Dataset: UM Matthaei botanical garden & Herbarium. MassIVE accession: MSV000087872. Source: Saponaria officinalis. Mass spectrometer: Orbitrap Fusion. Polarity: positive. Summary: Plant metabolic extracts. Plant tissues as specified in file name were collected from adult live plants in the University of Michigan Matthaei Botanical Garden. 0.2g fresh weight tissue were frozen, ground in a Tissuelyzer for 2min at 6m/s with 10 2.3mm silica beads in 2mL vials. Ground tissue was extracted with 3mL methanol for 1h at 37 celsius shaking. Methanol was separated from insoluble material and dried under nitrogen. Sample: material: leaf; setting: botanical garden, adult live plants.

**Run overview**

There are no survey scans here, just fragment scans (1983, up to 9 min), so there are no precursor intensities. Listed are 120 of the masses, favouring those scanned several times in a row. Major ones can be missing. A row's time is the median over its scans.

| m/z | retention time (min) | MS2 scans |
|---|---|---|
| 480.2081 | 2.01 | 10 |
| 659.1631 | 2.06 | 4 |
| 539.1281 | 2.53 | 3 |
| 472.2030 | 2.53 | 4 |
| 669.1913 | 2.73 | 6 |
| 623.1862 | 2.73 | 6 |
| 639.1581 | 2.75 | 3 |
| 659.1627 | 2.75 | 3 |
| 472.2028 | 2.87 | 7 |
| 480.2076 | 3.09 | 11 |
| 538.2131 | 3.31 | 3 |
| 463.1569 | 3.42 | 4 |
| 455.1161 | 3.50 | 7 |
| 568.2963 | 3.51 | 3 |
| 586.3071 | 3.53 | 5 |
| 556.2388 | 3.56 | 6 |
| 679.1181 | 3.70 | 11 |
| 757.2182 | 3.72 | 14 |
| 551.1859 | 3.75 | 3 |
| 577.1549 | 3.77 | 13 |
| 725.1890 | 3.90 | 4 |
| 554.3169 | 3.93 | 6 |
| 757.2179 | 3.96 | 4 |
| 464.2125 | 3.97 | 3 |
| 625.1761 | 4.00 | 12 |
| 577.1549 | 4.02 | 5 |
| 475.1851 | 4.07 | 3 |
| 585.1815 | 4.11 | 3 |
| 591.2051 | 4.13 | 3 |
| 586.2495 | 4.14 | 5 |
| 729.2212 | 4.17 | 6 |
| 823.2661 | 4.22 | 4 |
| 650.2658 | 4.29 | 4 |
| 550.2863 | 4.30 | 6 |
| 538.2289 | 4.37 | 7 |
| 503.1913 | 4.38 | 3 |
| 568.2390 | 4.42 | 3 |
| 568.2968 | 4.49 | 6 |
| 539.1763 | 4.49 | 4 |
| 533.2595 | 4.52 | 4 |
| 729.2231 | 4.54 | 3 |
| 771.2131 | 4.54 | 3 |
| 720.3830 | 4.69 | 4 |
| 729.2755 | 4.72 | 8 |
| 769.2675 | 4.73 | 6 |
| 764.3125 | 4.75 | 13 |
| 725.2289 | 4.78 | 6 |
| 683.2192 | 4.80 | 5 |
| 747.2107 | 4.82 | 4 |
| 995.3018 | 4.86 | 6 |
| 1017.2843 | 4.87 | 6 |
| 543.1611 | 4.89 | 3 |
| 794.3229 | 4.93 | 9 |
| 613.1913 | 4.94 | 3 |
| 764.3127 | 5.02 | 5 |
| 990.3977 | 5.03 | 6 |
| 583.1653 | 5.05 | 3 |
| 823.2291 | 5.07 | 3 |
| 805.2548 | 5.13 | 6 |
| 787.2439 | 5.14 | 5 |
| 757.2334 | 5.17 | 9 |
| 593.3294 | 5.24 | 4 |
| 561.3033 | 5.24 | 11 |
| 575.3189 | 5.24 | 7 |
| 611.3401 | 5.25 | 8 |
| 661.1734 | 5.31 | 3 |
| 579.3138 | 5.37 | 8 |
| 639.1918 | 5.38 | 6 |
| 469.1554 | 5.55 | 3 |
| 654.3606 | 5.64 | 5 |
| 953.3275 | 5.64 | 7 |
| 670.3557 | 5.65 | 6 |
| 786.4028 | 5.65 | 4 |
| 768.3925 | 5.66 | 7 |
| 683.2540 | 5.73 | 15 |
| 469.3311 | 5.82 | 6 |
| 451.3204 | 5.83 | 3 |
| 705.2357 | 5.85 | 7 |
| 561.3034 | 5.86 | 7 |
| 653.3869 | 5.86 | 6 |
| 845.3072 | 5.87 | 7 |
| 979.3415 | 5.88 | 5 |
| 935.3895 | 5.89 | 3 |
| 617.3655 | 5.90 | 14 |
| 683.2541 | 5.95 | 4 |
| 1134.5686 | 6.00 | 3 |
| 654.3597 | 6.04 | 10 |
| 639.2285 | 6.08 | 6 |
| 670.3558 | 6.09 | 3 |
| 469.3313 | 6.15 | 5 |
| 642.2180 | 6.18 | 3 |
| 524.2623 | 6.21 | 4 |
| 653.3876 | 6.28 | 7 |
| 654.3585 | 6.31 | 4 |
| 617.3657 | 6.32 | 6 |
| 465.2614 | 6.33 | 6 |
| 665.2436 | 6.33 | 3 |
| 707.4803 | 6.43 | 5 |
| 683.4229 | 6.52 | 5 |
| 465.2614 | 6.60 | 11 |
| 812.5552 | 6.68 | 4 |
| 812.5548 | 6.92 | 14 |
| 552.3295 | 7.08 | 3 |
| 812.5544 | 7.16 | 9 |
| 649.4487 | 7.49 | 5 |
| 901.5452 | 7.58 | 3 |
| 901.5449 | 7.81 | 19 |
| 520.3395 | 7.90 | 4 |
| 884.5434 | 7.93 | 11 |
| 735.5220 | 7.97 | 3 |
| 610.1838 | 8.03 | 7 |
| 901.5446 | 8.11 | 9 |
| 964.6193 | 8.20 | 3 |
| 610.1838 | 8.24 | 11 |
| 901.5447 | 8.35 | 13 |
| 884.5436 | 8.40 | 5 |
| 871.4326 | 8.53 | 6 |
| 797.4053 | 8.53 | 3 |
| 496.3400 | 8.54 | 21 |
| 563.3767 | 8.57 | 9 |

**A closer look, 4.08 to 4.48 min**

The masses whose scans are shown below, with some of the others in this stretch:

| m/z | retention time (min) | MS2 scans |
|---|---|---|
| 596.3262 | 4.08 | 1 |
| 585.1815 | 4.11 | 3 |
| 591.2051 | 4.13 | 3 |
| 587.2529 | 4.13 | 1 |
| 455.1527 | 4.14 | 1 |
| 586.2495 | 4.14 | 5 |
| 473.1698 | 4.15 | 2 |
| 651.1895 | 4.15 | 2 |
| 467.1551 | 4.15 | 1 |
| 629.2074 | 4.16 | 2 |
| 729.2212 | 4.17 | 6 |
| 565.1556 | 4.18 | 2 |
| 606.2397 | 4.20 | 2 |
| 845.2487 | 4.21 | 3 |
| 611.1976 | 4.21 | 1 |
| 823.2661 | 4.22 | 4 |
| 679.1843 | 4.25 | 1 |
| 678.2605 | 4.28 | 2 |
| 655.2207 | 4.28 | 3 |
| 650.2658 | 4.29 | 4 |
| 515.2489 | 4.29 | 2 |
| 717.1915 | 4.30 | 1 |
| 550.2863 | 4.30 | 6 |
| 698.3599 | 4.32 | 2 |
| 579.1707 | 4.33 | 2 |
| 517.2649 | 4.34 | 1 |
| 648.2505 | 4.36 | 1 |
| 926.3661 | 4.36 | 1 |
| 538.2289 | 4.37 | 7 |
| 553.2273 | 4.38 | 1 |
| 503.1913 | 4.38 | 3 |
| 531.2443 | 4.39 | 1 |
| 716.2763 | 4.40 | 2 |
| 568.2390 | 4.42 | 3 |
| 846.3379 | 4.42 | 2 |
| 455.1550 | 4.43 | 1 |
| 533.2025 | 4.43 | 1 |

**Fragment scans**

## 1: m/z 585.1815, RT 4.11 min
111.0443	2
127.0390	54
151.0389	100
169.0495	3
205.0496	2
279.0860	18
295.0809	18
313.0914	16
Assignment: Ion formula C26H33O15+; adduct and structure open. Estimated probability 1.00.
Fragment ions: 313.0914 = C14H17O8+; 295.0809 = C14H15O7+; 279.0860 = C14H15O6+; 151.0389 = C8H7O3+

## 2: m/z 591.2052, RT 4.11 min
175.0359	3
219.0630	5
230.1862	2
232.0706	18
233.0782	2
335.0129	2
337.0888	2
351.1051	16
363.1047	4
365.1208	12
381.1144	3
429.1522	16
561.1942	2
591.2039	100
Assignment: Tentatively Citrusin B, COc1cc(C(O)C(CO)Oc2c(OC)cc(C=CCO)cc2OC)ccc1OC1OC(CO)C(O)C(O)C1O or a related isomer (C27H36O13, [M+Na]+). Estimated probability 0.60.
Fragment ions: 591.2039 = precursor; 561.1942 = C26H34NaO12+ (loss of CH2O); 429.1522 = C21H26NaO8+ (loss of C6H10O5); 365.1208 = C16H22NaO8+; 363.1047 = C16H20NaO8+; 351.1051 = C15H20NaO8+; 337.0888 = C14H18NaO8+; 233.0782 = C11H14NaO4+; 232.0706 = C11H13NaO4+•; 219.0630 = C10H12NaO4+; 175.0359 = C8H8NaO3+

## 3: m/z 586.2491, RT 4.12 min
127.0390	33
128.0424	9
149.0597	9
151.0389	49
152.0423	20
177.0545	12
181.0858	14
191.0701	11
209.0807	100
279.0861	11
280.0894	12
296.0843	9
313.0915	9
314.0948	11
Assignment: Elutes with scan 2, and the two masses fit one molecule, C27H36O13, as [M+Na]+ there and [M+NH4]+ here. That would make the ion C27H40NO13+.
Fragment ions: 314.0948 = C21H14O3+•; 313.0915 = C14H17O8+; 279.0861 = C14H15O6+; 209.0807 = C11H13O4+; 191.0701 = C11H11O3+; 181.0858 = C10H13O3+; 177.0545 = C10H9O3+; 151.0389 = C8H7O3+; 149.0597 = C9H9O2+
Candidates for C27H36O13 [M+NH4]+, with the chance of each: Citrusin B, COc1cc(C(O)C(CO)Oc2c(OC)cc(C=CCO)cc2OC)ccc1OC1OC(CO)C(O)C(O)C1O (0.12); Guaiacylglycerol beta-sinapyl ether 7-O-glucoside, COc1cc(C(OC2OC(CO)C(O)C(O)C2O)C(CO)Oc2c(OC)cc(C=CCO)cc2OC)ccc1O (0.07); COc1cc(C(=O)OCC2OC(OCC(CO)Oc3ccc(CCCO)cc3OC)C(O)C(O)C2O)ccc1O (0.05); none of these (0.76)

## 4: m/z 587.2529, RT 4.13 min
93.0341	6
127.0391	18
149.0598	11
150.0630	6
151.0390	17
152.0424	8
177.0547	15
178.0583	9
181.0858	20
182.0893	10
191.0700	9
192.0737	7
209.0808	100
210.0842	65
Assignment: Likely formula C27H36O13 ([M+NH4]+, ion C27H40NO13+). What was isolated is the M+1 isotope of that ion. Estimated probability 0.84.

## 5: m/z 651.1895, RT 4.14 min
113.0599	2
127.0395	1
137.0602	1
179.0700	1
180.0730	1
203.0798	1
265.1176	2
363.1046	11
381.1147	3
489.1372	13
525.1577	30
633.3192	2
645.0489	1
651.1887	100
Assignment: Likely formula C28H36O16 ([M+Na]+, ion C28H36NaO16+). Estimated probability 0.87.
Fragment ions: 651.1887 = precursor; 525.1577 = C22H30NaO13+ (loss of C6H6O3); 489.1372 = C22H26NaO11+ (loss of C6H10O5); 381.1147 = C16H22NaO9+; 363.1046 = C16H20NaO8+; 179.0700 = C10H11O3+; 113.0599 = C6H9O2+

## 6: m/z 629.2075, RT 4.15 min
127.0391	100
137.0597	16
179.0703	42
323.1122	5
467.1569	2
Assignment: Comes out with scan 5, and together they fit one molecule, C28H36O16, as [M+Na]+ there and [M+H]+ here. So this ion is probably C28H37O16+.
Fragment ions: 323.1122 = C16H19O7+; 179.0703 = C10H11O3+; 137.0597 = C8H9O2+

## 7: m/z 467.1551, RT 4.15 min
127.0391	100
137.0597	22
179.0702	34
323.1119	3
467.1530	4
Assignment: Best ion formula, uncertain: C22H27O11+. Estimated probability 0.90.
Fragment ions: 467.1530 = precursor; 179.0702 = C10H11O3+; 137.0597 = C8H9O2+

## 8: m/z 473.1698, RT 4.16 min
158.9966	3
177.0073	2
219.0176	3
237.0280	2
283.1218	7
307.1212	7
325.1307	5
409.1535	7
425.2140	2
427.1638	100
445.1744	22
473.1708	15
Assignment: Likely metal adduct ion. Estimated probability 0.50.

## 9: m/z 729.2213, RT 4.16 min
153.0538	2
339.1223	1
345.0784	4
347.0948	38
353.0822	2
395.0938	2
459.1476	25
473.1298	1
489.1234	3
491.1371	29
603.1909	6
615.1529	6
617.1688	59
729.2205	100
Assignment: Likely formula C30H42O19 ([M+Na]+, ion C30H42NaO19+). Estimated probability 0.95.
Fragment ions: 729.2205 = precursor; 617.1688 = C24H34NaO17+ (loss of C6H8O2); 615.1529 = C24H32NaO17+ (loss of C6H10O2); 491.1371 = C18H28NaO14+; 489.1234 = C20H25O14+; 459.1476 = C18H28NaO12+; 347.0948 = C12H20NaO10+; 345.0784 = C12H18NaO10+

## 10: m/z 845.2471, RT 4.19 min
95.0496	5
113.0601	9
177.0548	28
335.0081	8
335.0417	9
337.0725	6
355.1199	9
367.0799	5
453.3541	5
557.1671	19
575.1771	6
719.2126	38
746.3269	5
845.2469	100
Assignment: Fragments with one fitting formula: 113.0601 C6H9O2+, 95.0496 C6H7O+. No confident formula. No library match.

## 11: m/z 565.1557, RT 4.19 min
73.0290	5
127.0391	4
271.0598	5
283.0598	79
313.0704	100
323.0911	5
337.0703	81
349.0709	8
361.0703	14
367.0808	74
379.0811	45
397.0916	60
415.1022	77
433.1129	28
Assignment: Likely formula C26H28O14 ([M+H]+, ion C26H29O14+). Estimated probability 0.95.
Fragment ions: 433.1129 = C21H21O10+ (loss of C5H8O4); 415.1022 = C21H19O9+ (loss of C5H10O5); 397.0916 = C21H17O8+ (loss of C5H12O6); 367.0808 = C20H15O7+ (loss of C6H14O7); 337.0703 = C19H13O6+; 323.0911 = C19H15O5+; 313.0704 = C17H13O6+; 283.0598 = C16H11O5+; 271.0598 = C15H11O5+; 73.0290 = C3H5O2+
Candidates for C26H28O14 [M+H]+, with the chance of each: O=c1cc(-c2ccc(O)cc2)oc2c(C3OC(CO)C(O)C(O)C3OC3OCC(O)C(O)C3O)c(O)cc(O)c12 (0.34); Isovitexin 2''-O-arabinoside, O=c1cc(-c2ccc(O)cc2)oc2cc(O)c(C3OC(CO)C(O)C(O)C3OC3OCC(O)C(O)C3O)c(O)c12 (0.13); none of these (0.53)

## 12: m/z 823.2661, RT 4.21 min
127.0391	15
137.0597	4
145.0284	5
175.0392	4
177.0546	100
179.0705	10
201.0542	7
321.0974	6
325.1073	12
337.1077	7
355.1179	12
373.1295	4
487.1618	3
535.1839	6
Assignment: Best ion formula, uncertain: C38H47O20+. Estimated probability 0.58.
Fragment ions: 373.1295 = C20H21O7+; 355.1179 = C20H19O6+; 337.1077 = C20H17O5+; 325.1073 = C19H17O5+; 321.0974 = C16H17O7+; 201.0542 = C12H9O3+; 179.0705 = C10H11O3+; 177.0546 = C10H9O3+; 175.0392 = C10H7O3+; 145.0284 = C9H5O2+; 137.0597 = C8H9O2+

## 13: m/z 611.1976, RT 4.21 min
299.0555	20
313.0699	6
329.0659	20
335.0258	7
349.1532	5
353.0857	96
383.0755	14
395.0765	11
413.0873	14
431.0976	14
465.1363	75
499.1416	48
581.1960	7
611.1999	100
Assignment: Ion formula C28H35O15+; adduct and structure open. This scan alone may not settle the call.

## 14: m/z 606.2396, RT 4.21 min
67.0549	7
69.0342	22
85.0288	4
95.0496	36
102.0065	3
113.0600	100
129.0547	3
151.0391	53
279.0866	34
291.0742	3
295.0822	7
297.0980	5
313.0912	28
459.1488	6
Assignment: Likely formula C26H36O15 ([M+NH4]+, ion C26H40NO15+). Estimated probability 0.93.
Fragment ions: 459.1488 = C20H27O12+ (loss of C6H13NO3); 313.0912 = C14H17O8+; 295.0822 = C14H15O7+; 279.0866 = C14H15O6+; 151.0391 = C8H7O3+; 113.0600 = C6H9O2+; 95.0496 = C6H7O+; 85.0288 = C4H5O2+; 69.0342 = C4H5O+; 67.0549 = C5H7+

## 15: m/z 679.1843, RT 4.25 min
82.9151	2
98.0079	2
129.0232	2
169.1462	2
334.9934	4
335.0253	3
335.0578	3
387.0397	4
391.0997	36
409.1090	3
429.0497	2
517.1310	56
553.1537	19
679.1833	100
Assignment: Best ion formula, uncertain: C29H36NaO17+. Estimated probability 0.84.
Fragment ions: 679.1833 = precursor; 517.1310 = C23H26NaO12+ (loss of C6H10O5); 391.0997 = C17H20NaO9+; 387.0397 = C11H15O15+; 335.0578 = C10H16NaO11+; 335.0253 = C11H11O12+

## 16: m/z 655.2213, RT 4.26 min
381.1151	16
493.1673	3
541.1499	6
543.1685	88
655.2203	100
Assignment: Likely formula C28H40O16 ([M+Na]+, ion C28H40NaO16+). Estimated probability 0.96.
Fragment ions: 655.2203 = precursor; 543.1685 = C22H32NaO14+ (loss of C6H8O2); 381.1151 = C16H22NaO9+

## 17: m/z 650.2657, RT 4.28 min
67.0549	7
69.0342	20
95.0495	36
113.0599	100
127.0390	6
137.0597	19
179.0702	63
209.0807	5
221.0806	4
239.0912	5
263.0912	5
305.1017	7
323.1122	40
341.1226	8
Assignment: Elutes with scan 16, and together they fit one molecule, C28H40O16, as [M+Na]+ there and [M+NH4]+ here. The ion is then C28H44NO16+.
Fragment ions: 341.1226 = C16H21O8+; 323.1122 = C16H19O7+; 305.1017 = C16H17O6+; 263.0912 = C14H15O5+; 239.0912 = C12H15O5+; 221.0806 = C12H13O4+; 209.0807 = C11H13O4+; 179.0702 = C10H11O3+; 137.0597 = C8H9O2+; 113.0599 = C6H9O2+; 95.0495 = C6H7O+; 69.0342 = C4H5O+; 67.0549 = C5H7+

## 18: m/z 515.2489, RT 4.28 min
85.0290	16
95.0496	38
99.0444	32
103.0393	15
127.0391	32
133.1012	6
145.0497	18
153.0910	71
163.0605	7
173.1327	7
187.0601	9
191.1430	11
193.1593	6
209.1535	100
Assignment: Ion formula C25H39O11+; adduct and structure open. Estimated probability 0.99.
Fragment ions: 209.1535 = C13H21O2+; 193.1593 = C13H21O+; 191.1430 = C13H19O+; 187.0601 = C8H11O5+; 173.1327 = C13H17+; 163.0605 = C6H11O5+; 153.0910 = C9H13O2+; 145.0497 = C6H9O4+; 133.1012 = C10H13+; 103.0393 = C4H7O3+; 99.0444 = C5H7O2+; 95.0496 = C6H7O+; 85.0290 = C4H5O2+

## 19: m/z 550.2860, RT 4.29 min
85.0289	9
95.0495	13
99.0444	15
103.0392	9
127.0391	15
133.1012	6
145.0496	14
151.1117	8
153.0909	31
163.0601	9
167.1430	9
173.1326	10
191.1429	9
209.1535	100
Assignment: Likely formula C25H40O12 ([M+NH4]+, ion C25H44NO12+). Estimated probability 0.98.
Fragment ions: 209.1535 = C13H21O2+; 191.1429 = C13H19O+; 173.1326 = C13H17+; 167.1430 = C11H19O+; 163.0601 = C6H11O5+; 153.0909 = C9H13O2+; 151.1117 = C10H15O+; 145.0496 = C6H9O4+; 133.1012 = C10H13+; 103.0392 = C4H7O3+; 99.0444 = C5H7O2+; 95.0495 = C6H7O+; 85.0289 = C4H5O2+

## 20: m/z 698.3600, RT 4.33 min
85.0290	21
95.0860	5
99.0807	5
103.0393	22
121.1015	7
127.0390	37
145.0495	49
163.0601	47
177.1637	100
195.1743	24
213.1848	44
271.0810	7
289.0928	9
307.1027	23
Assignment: Likely formula C31H52O16 ([M+NH4]+, ion C31H56NO16+). Estimated probability 0.98.
Fragment ions: 307.1027 = C12H19O9+; 289.0928 = C12H17O8+; 271.0810 = C12H15O7+; 213.1848 = C13H25O2+; 195.1743 = C13H23O+; 177.1637 = C13H21+; 163.0601 = C6H11O5+; 145.0495 = C6H9O4+; 121.1015 = C9H13+; 103.0393 = C4H7O3+; 99.0807 = C6H11O+; 95.0860 = C7H11+; 85.0290 = C4H5O2+

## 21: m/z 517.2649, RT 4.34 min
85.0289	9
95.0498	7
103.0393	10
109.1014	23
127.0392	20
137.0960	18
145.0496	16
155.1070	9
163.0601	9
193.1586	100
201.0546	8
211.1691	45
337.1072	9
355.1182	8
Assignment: Likely formula C25H40O11 ([M+H]+, ion C25H41O11+). Estimated probability 0.72.
Fragment ions: 211.1691 = C13H23O2+; 201.0546 = C12H9O3+; 193.1586 = C13H21O+; 163.0601 = C6H11O5+; 155.1070 = C9H15O2+; 145.0496 = C6H9O4+; 137.0960 = C9H13O+; 109.1014 = C8H13+; 103.0393 = C4H7O3+; 95.0498 = C6H7O+; 85.0289 = C4H5O2+

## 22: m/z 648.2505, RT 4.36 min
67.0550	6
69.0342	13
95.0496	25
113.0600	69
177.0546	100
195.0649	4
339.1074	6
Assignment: Candidate ion formulas, none certain: C28H42NO16+, score 0.88. Top candidate: [M+NH4]+ of C28H38O16. Under C28H42NO16+: assigned ions: 339.1074 C16H19O8+, 177.0546 C10H9O3+, 113.0600 C6H9O2+, 95.0496 C6H7O+, 69.0342 C4H5O+, 67.0550 C5H7+. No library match.

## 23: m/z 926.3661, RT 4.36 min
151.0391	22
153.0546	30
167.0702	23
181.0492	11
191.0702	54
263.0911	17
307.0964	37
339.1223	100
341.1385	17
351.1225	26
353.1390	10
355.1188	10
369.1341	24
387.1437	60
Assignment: Best ion formula, uncertain: C43H60NO21+. Estimated probability 0.70.
Fragment ions: 387.1437 = C21H23O7+; 369.1341 = C21H21O6+; 355.1188 = C20H19O6+; 353.1390 = C21H21O5+; 351.1225 = C21H19O5+; 341.1385 = C20H21O5+; 339.1223 = C20H19O5+; 307.0964 = C19H15O4+; 263.0911 = C14H15O5+; 191.0702 = C11H11O3+; 181.0492 = C9H9O4+; 167.0702 = C9H11O3+; 153.0546 = C8H9O3+; 151.0391 = C8H7O3+

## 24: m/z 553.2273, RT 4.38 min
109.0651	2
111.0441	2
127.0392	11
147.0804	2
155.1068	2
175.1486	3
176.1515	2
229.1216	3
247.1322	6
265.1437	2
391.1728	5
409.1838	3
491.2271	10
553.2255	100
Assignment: Best ion formula, uncertain: C25H38NaO12+. Another ion of the same compound would help confirm this. Estimated probability 0.86.
Fragment ions: 553.2255 = precursor; 409.1838 = C19H30NaO8+ (loss of C6H8O4); 391.1728 = C19H28NaO7+ (loss of C6H10O5); 265.1437 = C15H21O4+; 247.1322 = C15H19O3+; 229.1216 = C15H17O2+; 175.1486 = C13H19+; 155.1068 = C9H15O2+; 147.0804 = C10H11O+; 111.0441 = C6H7O2+; 109.0651 = C7H9O+

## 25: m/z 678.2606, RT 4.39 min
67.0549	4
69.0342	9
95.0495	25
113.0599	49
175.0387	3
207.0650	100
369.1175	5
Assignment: Likely formula C29H40O17 ([M+NH4]+, ion C29H44NO17+). Estimated probability 0.73.
Fragment ions: 369.1175 = C17H21O9+; 207.0650 = C11H11O4+; 113.0599 = C6H9O2+; 95.0495 = C6H7O+; 69.0342 = C4H5O+

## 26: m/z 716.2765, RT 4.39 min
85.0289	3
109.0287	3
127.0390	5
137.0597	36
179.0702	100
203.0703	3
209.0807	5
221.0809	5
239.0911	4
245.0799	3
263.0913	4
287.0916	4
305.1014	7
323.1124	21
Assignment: Likely formula C32H42O17 ([M+NH4]+, ion C32H46NO17+). Estimated probability 0.98.
Fragment ions: 323.1124 = C16H19O7+; 305.1014 = C16H17O6+; 287.0916 = C16H15O5+; 263.0913 = C14H15O5+; 221.0809 = C12H13O4+; 209.0807 = C11H13O4+; 179.0702 = C10H11O3+; 137.0597 = C8H9O2+

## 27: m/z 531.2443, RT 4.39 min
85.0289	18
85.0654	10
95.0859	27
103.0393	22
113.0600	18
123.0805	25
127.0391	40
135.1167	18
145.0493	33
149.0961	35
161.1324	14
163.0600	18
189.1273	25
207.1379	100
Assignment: Likely formula C25H38O12 ([M+H]+, ion C25H39O12+). Estimated probability 0.79.
Fragment ions: 207.1379 = C13H19O2+; 189.1273 = C13H17O+; 163.0600 = C6H11O5+; 161.1324 = C12H17+; 149.0961 = C10H13O+; 145.0493 = C6H9O4+; 135.1167 = C10H15+; 123.0805 = C8H11O+; 113.0600 = C6H9O2+; 103.0393 = C4H7O3+; 95.0859 = C7H11+; 85.0654 = C5H9O+; 85.0289 = C4H5O2+

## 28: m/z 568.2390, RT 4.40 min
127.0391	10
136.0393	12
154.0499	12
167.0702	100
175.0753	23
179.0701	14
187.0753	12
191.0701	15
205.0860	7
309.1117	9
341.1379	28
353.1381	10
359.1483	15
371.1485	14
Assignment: Tentatively Scorzonoside, COc1cc(C2Oc3c(OC)cc(C=CCO)cc3C2CO)cc(OC)c1OC1OC(CO)C(O)C(O)C1O or a related isomer (C27H34O12, [M+NH4]+). Estimated probability 0.52.
Fragment ions: 371.1485 = C21H23O6+ (loss of C6H15NO6); 359.1483 = C20H23O6+; 341.1379 = C20H21O5+; 309.1117 = C19H17O4+; 205.0860 = C12H13O3+; 191.0701 = C11H11O3+; 187.0753 = C12H11O2+; 179.0701 = C10H11O3+; 175.0753 = C11H11O2+; 167.0702 = C9H11O3+; 154.0499 = C7H8NO3+
Candidates for C27H34O12 [M+NH4]+, with the chance of each: Scorzonoside, COc1cc(C2Oc3c(OC)cc(C=CCO)cc3C2CO)cc(OC)c1OC1OC(CO)C(O)C(O)C1O (0.13); COc1cc(C2Oc3c(OC)cc(C=CCO)cc3C2COC2OC(CO)C(O)C(O)C2O)cc(OC)c1O (0.04); none of these (0.83)

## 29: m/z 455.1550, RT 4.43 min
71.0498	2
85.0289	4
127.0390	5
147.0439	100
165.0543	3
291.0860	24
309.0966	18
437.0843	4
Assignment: Ion formula C21H27O11+; adduct and structure open. Estimated probability 1.00.
Fragment ions: 309.0966 = C15H17O7+ (loss of C6H10O4); 291.0860 = C15H15O6+ (loss of C6H12O5); 147.0439 = C9H7O2+

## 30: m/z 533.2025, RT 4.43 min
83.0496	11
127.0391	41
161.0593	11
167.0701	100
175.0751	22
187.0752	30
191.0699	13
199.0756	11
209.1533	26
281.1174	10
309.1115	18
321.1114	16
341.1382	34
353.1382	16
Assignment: Appears at about the same time as scan 28, and the two masses fit one molecule, C27H34O12, as [M+NH4]+ there and [M+H-H2O]+ here. From this scan alone: Tentatively COc1cc(C2Oc3c(OC)cc(C=CCO)cc3C2COC2OC(CO)C(O)C(O)C2O)cc(OC)c1O or a related isomer (C27H34O12, [M+H-H2O]+). Estimated probability 0.51. Likely class: 2-arylbenzofuran flavonoids.
Fragment ions: 353.1382 = C21H21O5+ (loss of C6H12O6); 341.1382 = C20H21O5+ (loss of C7H12O6); 321.1114 = C20H17O4+; 309.1115 = C19H17O4+; 281.1174 = C18H17O3+; 209.1533 = C13H21O2+; 199.0756 = C13H11O2+; 191.0699 = C11H11O3+; 187.0752 = C12H11O2+; 175.0751 = C11H11O2+; 167.0701 = C9H11O3+; 161.0593 = C10H9O2+; 83.0496 = C5H7O+

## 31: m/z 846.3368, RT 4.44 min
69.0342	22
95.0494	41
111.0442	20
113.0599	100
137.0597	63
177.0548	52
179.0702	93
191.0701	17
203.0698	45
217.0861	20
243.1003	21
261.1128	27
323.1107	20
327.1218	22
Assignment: Likely formula C38H52O20 ([M+NH4]+, ion C38H56NO20+). Estimated probability 0.98.
Fragment ions: 327.1218 = C19H19O5+; 261.1128 = C15H17O4+; 217.0861 = C13H13O3+; 203.0698 = C12H11O3+; 191.0701 = C11H11O3+; 179.0702 = C10H11O3+; 177.0548 = C10H9O3+; 137.0597 = C8H9O2+; 113.0599 = C6H9O2+; 111.0442 = C6H7O2+; 95.0494 = C6H7O+; 69.0342 = C4H5O+

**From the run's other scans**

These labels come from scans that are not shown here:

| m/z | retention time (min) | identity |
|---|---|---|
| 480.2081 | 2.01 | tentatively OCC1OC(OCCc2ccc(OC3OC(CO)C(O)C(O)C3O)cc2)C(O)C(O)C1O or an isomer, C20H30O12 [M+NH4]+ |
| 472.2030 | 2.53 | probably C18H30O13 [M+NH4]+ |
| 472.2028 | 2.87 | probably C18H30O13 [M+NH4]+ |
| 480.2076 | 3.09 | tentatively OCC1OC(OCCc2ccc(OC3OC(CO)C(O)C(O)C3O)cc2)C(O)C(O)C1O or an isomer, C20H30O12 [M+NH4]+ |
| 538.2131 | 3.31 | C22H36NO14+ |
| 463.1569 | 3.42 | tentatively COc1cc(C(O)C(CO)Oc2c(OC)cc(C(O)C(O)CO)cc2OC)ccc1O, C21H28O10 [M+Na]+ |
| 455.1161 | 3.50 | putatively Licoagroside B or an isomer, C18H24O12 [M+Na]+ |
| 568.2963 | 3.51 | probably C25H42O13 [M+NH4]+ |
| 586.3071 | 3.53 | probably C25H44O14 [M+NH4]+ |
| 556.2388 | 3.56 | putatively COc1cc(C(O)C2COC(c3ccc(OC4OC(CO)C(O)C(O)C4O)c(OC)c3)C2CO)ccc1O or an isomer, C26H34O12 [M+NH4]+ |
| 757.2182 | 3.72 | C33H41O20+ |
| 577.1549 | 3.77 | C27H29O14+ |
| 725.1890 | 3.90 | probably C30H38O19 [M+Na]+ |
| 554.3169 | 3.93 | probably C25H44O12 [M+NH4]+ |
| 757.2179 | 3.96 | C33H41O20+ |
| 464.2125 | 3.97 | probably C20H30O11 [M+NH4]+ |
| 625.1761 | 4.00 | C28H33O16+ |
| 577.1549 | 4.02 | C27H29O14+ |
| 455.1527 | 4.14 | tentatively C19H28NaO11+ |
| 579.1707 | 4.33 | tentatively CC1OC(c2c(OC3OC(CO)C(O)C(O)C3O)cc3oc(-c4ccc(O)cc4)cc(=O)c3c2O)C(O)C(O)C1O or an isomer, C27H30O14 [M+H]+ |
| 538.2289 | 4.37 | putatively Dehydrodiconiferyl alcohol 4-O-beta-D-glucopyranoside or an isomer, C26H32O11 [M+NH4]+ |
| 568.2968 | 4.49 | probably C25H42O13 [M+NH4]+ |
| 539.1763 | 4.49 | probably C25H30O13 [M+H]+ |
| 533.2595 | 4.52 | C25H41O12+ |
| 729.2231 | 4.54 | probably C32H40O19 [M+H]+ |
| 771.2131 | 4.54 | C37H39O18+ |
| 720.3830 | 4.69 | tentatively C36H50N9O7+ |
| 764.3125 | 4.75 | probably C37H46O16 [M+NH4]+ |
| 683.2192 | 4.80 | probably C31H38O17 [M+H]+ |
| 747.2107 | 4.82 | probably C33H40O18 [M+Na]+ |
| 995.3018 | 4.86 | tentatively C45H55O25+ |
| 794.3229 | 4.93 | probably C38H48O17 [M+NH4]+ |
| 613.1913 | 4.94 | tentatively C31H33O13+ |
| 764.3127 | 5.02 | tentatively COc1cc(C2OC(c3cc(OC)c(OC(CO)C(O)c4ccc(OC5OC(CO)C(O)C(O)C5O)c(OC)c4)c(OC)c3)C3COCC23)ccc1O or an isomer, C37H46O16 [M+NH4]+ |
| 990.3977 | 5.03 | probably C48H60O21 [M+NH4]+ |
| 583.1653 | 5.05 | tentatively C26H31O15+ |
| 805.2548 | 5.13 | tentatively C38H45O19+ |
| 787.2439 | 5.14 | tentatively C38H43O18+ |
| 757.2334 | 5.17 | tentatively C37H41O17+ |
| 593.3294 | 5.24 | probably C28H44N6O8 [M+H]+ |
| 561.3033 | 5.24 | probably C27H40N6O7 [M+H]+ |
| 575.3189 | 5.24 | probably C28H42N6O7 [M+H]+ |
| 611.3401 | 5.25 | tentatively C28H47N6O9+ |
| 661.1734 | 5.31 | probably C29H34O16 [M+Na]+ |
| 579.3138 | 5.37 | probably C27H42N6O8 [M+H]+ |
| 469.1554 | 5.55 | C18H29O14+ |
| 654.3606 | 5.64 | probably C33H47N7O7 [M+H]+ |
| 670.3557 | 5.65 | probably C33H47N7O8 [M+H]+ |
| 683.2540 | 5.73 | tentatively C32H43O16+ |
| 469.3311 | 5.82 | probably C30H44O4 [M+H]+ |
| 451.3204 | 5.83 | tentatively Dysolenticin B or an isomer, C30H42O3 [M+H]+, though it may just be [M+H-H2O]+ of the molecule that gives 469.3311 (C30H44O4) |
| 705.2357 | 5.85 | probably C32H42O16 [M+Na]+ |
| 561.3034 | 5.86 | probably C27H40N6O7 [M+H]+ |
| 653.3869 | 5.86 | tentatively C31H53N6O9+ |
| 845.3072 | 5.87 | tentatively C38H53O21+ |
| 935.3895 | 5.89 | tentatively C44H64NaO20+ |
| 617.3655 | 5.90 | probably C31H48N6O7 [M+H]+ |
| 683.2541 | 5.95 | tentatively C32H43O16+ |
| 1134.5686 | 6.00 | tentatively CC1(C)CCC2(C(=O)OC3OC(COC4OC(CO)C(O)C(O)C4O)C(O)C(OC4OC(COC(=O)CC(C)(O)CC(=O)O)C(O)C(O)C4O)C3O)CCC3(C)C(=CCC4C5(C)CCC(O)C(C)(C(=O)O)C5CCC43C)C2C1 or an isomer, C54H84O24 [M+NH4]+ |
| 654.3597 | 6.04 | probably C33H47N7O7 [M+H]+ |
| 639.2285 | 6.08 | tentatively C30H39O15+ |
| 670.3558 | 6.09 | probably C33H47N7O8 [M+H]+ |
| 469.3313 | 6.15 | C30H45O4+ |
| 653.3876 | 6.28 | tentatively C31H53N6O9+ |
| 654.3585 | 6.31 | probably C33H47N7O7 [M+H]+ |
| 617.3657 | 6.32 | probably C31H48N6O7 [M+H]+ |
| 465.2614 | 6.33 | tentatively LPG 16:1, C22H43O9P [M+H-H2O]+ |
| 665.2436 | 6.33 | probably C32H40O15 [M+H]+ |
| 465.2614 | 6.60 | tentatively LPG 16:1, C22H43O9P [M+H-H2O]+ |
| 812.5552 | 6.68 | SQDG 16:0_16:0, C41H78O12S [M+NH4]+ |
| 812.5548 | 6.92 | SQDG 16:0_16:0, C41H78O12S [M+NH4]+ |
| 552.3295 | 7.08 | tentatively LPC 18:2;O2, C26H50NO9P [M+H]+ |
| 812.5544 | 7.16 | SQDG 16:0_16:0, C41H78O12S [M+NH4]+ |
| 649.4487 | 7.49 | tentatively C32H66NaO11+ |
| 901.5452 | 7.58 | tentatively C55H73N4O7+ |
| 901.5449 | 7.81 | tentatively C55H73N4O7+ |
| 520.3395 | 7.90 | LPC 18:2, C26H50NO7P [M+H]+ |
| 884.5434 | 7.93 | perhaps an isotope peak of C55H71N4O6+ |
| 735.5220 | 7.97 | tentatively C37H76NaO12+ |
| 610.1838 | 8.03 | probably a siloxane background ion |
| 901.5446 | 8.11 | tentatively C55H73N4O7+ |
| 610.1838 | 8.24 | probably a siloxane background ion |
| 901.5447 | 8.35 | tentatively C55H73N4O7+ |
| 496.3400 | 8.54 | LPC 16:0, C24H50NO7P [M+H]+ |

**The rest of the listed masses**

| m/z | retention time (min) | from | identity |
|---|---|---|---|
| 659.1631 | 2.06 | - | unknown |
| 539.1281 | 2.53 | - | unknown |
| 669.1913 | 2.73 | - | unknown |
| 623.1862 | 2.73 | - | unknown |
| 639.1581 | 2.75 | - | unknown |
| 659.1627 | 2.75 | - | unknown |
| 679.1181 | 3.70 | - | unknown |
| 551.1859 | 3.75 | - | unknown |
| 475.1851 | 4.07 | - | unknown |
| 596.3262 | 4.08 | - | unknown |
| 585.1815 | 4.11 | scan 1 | C26H33O15+ |
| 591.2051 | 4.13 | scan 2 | tentatively Citrusin B or an isomer, C27H36O13 [M+Na]+ |
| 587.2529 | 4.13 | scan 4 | perhaps an isotope peak of C27H40NO13+ |
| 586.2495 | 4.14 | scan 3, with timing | probably [M+NH4]+ of the molecule that gives 591.2051 (tentatively Citrusin B or an isomer) |
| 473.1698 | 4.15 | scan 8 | probably a metal adduct ion |
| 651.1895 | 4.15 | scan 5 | probably C28H36O16 [M+Na]+ |
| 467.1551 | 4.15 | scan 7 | tentatively C22H27O11+ |
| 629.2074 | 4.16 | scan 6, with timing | probably [M+H]+ of the molecule that gives 651.1895 (C28H36O16) |
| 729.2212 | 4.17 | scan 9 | probably C30H42O19 [M+Na]+ |
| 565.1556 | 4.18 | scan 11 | probably C26H28O14 [M+H]+ |
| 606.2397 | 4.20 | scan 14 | probably C26H36O15 [M+NH4]+ |
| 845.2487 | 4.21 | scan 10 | unknown |
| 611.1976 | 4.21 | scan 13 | probably C28H35O15+ |
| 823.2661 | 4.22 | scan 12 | tentatively C38H47O20+ |
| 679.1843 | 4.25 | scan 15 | tentatively C29H36NaO17+ |
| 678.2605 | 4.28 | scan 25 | probably C29H40O17 [M+NH4]+ |
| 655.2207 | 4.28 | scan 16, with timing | probably [M+Na]+ of the molecule that gives 650.2658 (C28H40O16) |
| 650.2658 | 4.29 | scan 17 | probably C28H40O16 [M+NH4]+ |
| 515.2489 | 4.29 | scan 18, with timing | probably [M+H-H2O]+ of the molecule that gives 550.2863 (C25H40O12) |
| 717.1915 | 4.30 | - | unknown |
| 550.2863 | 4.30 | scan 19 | probably C25H40O12 [M+NH4]+ |
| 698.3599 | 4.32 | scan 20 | probably C31H52O16 [M+NH4]+ |
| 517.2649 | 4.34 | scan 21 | probably C25H40O11 [M+H]+ |
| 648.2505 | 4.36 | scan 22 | unknown |
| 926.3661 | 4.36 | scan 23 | tentatively C43H60NO21+ |
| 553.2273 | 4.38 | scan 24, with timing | probably [M+Na]+ of the molecule that gives 531.2443 (C25H38O12) |
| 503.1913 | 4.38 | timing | probably [M+H-H2O]+ of the molecule that gives 538.2289 (C26H32O11) |
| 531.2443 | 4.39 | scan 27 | probably C25H38O12 [M+H]+ |
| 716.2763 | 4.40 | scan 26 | probably C32H42O17 [M+NH4]+ |
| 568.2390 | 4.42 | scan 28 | tentatively Scorzonoside or an isomer, C27H34O12 [M+NH4]+ |
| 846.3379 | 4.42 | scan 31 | probably C38H52O20 [M+NH4]+ |
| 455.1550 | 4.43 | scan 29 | C21H27O11+ |
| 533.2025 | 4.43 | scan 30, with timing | tentatively COc1cc(C2Oc3c(OC)cc(C=CCO)cc3C2COC2OC(CO)C(O)C(O)C2O)cc(OC)c1O or an isomer, C27H34O12 [M+H-H2O]+, though it may just be [M+H-H2O]+ of the molecule that gives 568.2390 (tentatively Scorzonoside or an isomer) |
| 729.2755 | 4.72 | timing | probably [M+H-H2O]+ of the molecule that gives 764.3125 (C37H46O16) |
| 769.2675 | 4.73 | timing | probably [M+Na]+ of the molecule that gives 764.3125 (C37H46O16) |
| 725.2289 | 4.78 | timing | probably [M+H]+ of the molecule that gives 747.2107 (C33H40O18) |
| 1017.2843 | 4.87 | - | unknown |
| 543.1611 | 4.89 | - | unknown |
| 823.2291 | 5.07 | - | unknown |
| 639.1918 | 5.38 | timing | probably [M+H]+ of the molecule that gives 661.1734 (C29H34O16) |
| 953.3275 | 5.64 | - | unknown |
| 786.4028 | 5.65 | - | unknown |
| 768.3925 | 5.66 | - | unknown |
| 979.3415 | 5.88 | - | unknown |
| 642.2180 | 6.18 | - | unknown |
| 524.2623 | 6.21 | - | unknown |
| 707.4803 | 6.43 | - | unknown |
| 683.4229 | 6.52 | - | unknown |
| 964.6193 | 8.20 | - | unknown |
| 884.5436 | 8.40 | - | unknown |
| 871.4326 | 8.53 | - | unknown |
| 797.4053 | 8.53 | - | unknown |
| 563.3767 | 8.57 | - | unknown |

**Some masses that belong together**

- At 4.13 min, 2 masses probably come from one molecule, tentatively Citrusin B or an isomer (C27H36O13): 591.2051 [M+Na]+ and 586.2495 [M+NH4]+.
- At 4.15 min, 2 masses probably come from one molecule, C28H36O16: 651.1895 [M+Na]+ and 629.2074 [M+H]+.
- At 4.29 min, 2 masses probably come from one molecule, C28H40O16: 650.2658 [M+NH4]+ and 655.2207 [M+Na]+.
- At 4.30 min, 2 masses probably come from one molecule, C25H40O12: 550.2863 [M+NH4]+ and 515.2489 [M+H-H2O]+.
- At 4.37 min, 2 masses probably come from one molecule, putatively Dehydrodiconiferyl alcohol 4-O-beta-D-glucopyranoside or an isomer (C26H32O11): 538.2289 [M+NH4]+ and 503.1913 [M+H-H2O]+.
- At 4.39 min, 2 masses probably come from one molecule, C25H38O12: 531.2443 [M+H]+ and 553.2273 [M+Na]+.
- At 4.75 min, 3 masses probably come from one molecule, C37H46O16: 764.3125 [M+NH4]+, 769.2675 [M+Na]+ and 729.2755 [M+H-H2O]+.
- At 4.82 min, 2 masses probably come from one molecule, C33H40O18: 747.2107 [M+Na]+ and 725.2289 [M+H]+.
- At 5.31 min, 2 masses probably come from one molecule, C29H34O16: 661.1734 [M+Na]+ and 639.1918 [M+H]+.